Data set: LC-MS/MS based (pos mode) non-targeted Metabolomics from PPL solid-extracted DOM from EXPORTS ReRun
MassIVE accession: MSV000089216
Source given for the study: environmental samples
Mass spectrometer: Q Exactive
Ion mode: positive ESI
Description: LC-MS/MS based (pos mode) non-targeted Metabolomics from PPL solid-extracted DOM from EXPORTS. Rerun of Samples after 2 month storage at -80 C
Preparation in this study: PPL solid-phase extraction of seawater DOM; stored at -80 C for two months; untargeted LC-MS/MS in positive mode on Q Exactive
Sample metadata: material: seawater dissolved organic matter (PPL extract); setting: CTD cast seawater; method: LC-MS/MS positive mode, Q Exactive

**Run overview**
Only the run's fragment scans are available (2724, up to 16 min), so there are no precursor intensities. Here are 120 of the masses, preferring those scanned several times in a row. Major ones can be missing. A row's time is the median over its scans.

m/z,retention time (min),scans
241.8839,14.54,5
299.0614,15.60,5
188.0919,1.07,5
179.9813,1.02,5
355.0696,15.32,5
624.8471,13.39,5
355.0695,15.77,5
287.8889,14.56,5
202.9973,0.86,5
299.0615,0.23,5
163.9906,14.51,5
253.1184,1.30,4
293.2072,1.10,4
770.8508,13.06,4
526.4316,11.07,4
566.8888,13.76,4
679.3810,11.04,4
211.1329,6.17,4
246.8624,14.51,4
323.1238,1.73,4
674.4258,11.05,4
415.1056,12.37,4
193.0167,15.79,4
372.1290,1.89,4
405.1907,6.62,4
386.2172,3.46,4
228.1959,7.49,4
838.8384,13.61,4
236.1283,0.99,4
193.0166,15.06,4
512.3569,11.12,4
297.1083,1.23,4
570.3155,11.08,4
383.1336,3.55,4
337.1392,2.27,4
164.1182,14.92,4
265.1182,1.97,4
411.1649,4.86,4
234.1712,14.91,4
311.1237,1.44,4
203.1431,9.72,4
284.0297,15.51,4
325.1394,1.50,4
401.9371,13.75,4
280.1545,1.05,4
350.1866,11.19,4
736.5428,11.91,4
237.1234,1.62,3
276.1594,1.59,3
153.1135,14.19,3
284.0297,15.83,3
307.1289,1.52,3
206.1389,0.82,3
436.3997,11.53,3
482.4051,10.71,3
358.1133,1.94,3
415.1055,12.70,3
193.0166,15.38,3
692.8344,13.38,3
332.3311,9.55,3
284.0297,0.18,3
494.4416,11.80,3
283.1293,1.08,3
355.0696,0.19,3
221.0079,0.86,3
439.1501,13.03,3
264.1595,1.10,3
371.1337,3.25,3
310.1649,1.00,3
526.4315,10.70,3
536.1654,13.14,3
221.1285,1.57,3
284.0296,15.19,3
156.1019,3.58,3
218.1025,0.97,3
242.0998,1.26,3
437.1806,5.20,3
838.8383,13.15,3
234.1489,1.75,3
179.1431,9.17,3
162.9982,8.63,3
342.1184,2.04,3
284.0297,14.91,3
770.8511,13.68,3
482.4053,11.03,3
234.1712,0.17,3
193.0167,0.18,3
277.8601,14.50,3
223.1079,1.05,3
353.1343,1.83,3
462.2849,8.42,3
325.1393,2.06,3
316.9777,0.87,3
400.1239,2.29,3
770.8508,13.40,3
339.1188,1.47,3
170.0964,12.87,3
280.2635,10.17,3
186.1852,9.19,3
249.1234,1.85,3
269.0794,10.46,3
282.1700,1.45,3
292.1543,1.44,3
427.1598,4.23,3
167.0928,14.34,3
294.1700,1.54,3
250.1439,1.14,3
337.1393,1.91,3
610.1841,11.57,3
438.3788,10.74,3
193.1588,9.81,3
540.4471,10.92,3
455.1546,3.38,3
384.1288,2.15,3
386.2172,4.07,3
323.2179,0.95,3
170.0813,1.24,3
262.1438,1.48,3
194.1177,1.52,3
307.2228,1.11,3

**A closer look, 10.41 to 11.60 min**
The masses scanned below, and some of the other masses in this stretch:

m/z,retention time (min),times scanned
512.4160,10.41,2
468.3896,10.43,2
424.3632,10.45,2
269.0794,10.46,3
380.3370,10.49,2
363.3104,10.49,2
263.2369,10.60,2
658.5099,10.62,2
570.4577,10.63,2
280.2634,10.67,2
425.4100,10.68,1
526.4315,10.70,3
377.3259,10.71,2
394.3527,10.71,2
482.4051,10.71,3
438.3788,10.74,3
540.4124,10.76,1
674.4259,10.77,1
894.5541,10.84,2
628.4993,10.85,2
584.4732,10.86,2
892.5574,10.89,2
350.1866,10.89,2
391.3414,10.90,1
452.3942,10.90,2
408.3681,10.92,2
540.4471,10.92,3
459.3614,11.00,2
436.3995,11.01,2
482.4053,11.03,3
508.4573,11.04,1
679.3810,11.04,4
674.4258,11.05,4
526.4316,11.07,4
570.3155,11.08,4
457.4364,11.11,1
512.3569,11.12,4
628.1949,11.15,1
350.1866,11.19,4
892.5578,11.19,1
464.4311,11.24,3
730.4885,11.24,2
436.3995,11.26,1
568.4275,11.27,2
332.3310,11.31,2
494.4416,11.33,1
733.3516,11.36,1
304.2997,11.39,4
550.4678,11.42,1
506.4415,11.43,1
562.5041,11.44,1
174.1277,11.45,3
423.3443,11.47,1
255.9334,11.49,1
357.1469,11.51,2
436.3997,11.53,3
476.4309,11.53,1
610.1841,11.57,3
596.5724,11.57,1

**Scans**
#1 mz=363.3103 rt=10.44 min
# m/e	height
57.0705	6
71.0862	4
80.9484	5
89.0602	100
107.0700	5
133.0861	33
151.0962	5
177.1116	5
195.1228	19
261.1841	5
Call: Ion C20H43O5+, likely [M+H]+ of C20H42O5; structure open. Estimated probability 0.97. Likely class: Organooxygen compounds.

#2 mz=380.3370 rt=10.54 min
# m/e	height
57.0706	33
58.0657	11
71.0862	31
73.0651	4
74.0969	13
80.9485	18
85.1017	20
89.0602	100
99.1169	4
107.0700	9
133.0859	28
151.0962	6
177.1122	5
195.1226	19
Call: Elutes with scan 1, and the two masses fit one molecule, C20H42O5, as [M+H]+ there and [M+NH4]+ here. Likely 3,6,9,12-Tetraoxatetracosan-1-ol, CCCCCCCCCCCCOCCOCCOCCOCCO or a close isomer (C20H42O5, [M+NH4]+). Estimated probability 0.80. Likely class: Organooxygen compounds.

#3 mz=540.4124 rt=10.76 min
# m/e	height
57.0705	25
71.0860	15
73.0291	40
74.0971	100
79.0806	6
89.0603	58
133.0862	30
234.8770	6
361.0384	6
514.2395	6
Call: Composition C27H58NO9+; not identified further. Estimated probability 0.91.

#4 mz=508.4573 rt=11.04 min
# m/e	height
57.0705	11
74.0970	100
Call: Low-mass fragments fit 74.0970 C4H12N+, 57.0705 C4H9+.

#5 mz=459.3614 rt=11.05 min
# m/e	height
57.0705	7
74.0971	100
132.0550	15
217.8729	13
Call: Low-mass fragments fit 74.0971 C4H12N+, 57.0705 C4H9+. Tentative formulas, best first: C25H51N2O3S+, score 0.17.

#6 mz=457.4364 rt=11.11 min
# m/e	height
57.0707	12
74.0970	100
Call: Low-mass fragments fit 74.0970 C4H12N+. Tentative formulas, best first: C27H57N2O3+, score 0.42.

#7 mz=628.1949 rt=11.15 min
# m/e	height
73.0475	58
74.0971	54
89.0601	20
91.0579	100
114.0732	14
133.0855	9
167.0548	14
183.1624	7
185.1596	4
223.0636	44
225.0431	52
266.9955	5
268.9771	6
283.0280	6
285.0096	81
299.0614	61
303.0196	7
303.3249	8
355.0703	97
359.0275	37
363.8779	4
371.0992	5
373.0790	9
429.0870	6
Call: Reads as siloxane background ion. Estimated probability 0.95.

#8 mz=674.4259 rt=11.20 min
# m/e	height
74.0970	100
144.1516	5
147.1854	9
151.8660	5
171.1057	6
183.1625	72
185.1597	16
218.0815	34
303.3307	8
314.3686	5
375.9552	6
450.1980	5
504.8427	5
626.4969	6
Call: Low-mass fragments fit 74.0970 C4H12N+. Tentative formulas, best first: C38H60NO9+, score 0.47.

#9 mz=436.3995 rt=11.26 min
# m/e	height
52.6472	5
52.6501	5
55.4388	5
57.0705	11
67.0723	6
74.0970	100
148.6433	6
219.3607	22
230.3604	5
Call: Composition C24H54NO5+; not identified further. Estimated probability 0.97. Likely class: Organooxygen compounds. This scan alone may not settle the call.

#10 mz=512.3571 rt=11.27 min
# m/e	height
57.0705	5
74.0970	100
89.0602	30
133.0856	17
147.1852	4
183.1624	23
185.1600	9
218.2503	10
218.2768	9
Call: Low-mass fragments fit 89.0602 C4H9O2+, 74.0970 C4H12N+. Commonly read as 89.0602 (polyethylene glycol unit), though other structures fit. Tentative formulas, best first: C28H50NO7+, score 0.20.

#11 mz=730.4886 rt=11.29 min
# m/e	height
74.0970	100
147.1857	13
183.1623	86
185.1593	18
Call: Low-mass fragments fit 74.0970 C4H12N+. Tentative formulas, best first: C42H68NO9+, score 0.55. Top candidate: [M+H]+ of C42H67NO9.

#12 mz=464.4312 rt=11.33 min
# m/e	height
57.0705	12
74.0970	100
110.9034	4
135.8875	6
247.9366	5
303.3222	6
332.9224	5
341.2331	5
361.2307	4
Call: Low-mass fragments fit 74.0970 C4H12N+, 57.0705 C4H9+.

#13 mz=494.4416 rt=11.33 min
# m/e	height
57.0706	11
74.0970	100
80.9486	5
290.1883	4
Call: Low-mass fragments fit 74.0970 C4H12N+, 57.0706 C4H9+.

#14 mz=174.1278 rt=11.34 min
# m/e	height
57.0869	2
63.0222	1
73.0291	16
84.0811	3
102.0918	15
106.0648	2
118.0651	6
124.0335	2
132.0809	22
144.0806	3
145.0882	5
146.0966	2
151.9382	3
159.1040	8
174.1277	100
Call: Losses from the precursor: C3H6 to 132.0809, C4H8 to 118.0651. [M+H]+ of C12H15N, probably 2,2,4-Trimethyl-1,2-dihydroquinoline, CC1=CC(C)(C)Nc2ccccc21. Estimated probability 0.76. Likely class: Quinolines and derivatives.
Structure candidates for C12H15N [M+H]+, most likely first: 2,2,4-Trimethyl-1,2-dihydroquinoline, CC1=CC(C)(C)Nc2ccccc21 (76%) | not listed (24%)

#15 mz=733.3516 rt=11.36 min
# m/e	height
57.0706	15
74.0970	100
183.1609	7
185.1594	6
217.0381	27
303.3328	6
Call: Low-mass fragments fit 74.0970 C4H12N+, 57.0706 C4H9+.

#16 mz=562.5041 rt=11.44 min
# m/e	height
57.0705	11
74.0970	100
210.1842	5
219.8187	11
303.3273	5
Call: Low-mass fragments fit 74.0970 C4H12N+, 57.0705 C4H9+. Tentative formulas, best first: C32H68NO6+, score 0.70.

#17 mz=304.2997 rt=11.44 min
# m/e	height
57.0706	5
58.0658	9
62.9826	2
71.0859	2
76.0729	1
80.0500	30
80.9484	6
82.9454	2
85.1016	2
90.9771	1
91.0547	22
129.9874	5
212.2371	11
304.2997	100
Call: Likely Benzododecinium, CCCCCCCCCCCC[N+](C)(C)Cc1ccccc1 or a close isomer (C21H38N, [M]+). Estimated probability 0.71.

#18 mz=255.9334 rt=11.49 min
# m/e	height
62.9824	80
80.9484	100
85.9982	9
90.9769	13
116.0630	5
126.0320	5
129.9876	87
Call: Reads as inorganic or metal-containing ion. Estimated probability 0.80.

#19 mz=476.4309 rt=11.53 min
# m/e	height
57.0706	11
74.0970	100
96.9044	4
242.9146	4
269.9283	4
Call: Ion formula probably C27H58NO5+. This scan alone may not settle the call. Estimated probability 0.70.

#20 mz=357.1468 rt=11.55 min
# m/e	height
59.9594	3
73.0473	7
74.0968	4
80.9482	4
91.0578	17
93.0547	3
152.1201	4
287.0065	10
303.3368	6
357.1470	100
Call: Low-mass fragments fit 93.0547 C3H9O3+, 74.0968 C4H12N+.

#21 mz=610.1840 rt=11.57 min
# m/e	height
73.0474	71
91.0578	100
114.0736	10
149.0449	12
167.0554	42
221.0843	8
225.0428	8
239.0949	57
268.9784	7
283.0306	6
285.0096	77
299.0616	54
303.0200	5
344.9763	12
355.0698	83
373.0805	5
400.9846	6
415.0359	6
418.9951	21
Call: Reads as siloxane background ion. Estimated probability 0.95.

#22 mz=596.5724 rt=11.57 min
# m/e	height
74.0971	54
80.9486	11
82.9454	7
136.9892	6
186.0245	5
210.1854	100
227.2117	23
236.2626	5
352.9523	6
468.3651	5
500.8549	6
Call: Low-mass fragments fit 74.0971 C4H12N+. Tentative formulas, best first: C36H74N3O3+, score 0.25.

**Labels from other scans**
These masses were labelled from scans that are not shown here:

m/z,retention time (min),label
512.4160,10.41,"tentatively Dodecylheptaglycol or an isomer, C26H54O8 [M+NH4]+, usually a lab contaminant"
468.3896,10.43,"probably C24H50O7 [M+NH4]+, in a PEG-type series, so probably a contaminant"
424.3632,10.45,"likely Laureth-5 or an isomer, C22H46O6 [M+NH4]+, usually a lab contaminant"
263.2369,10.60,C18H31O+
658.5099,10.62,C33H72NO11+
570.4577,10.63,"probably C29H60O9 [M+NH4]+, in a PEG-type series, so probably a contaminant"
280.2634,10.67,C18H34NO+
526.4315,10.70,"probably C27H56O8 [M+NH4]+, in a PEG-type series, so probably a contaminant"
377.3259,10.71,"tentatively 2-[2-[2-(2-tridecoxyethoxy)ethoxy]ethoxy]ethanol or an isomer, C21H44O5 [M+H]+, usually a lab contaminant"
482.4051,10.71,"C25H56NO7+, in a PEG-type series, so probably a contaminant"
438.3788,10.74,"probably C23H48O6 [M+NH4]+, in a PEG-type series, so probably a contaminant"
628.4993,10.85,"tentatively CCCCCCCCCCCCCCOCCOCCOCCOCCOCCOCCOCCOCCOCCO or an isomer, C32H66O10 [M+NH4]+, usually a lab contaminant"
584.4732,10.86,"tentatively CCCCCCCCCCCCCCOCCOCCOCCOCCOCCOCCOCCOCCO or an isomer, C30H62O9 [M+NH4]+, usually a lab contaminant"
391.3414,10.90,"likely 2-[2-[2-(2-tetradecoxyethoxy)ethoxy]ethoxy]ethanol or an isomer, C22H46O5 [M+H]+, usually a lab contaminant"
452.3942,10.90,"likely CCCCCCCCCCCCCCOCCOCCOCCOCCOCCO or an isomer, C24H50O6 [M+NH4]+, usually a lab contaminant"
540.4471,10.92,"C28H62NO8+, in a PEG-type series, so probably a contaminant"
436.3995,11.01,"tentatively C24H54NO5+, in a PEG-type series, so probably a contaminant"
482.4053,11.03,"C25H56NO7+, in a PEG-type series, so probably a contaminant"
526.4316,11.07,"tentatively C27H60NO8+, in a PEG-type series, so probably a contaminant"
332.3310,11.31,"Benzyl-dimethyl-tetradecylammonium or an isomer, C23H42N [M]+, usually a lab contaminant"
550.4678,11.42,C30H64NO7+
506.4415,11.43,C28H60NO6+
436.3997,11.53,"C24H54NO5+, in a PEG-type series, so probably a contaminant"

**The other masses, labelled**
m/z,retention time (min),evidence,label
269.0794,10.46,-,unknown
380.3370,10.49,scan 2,"likely 3,6,9,12-Tetraoxatetracosan-1-ol or an isomer, C20H42O5 [M+NH4]+, usually a lab contaminant"
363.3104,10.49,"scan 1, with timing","probably [M+H]+ of the molecule that gives 380.3370 (likely 3,6,9,12-Tetraoxatetracosan-1-ol or an isomer), usually a lab contaminant"
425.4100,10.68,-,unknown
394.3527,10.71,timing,"probably [M+NH4]+ of the molecule that gives 377.3259 (C21H44O5), usually a lab contaminant"
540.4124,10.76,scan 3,C27H58NO9+
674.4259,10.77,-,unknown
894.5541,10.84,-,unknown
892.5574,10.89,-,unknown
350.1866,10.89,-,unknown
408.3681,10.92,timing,"probably [M+NH4]+ of the molecule that gives 391.3414 (C22H46O5), usually a lab contaminant"
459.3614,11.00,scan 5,unknown
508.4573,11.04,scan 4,unknown
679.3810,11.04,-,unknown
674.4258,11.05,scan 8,unknown
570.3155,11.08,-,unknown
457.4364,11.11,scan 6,unknown
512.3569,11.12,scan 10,unknown
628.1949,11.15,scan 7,probably a siloxane background ion
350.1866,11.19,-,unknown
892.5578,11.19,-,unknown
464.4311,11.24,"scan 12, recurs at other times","unknown (perhaps background, or a peak's tail)"
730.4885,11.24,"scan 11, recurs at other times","unknown (perhaps background, or a peak's tail)"
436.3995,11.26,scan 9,"probably C24H54NO5+, in a PEG-type series, so probably a contaminant"
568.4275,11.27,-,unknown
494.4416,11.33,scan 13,unknown
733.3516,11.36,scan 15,unknown
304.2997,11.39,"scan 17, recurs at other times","likely Benzododecinium or an isomer, C21H38N [M]+, usually a lab contaminant (perhaps background, or a peak's tail)"
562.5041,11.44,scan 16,unknown
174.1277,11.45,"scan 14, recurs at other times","likely 2,2,4-Trimethyl-1,2-dihydroquinoline, C12H15N [M+H]+, usually a lab contaminant (perhaps background, or a peak's tail)"
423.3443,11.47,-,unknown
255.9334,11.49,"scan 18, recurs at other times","probably an inorganic or metal-containing ion (perhaps background, or a peak's tail)"
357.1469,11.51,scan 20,unknown
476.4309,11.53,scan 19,tentatively C27H58NO5+
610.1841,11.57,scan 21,probably a siloxane background ion
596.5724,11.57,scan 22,unknown

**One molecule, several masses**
- At 10.49 min, 2 masses probably come from one molecule, likely 3,6,9,12-Tetraoxatetracosan-1-ol or an isomer (C20H42O5), usually a lab contaminant: 380.3370 [M+NH4]+ and 363.3104 [M+H]+.
- At 10.71 min, 2 masses probably come from one molecule, tentatively 2-[2-[2-(2-tridecoxyethoxy)ethoxy]ethoxy]ethanol or an isomer (C21H44O5), usually a lab contaminant: 377.3259 [M+H]+ and 394.3527 [M+NH4]+.
- At 10.90 min, 2 masses probably come from one molecule, likely 2-[2-[2-(2-tetradecoxyethoxy)ethoxy]ethoxy]ethanol or an isomer (C22H46O5), usually a lab contaminant: 391.3414 [M+H]+ and 408.3681 [M+NH4]+.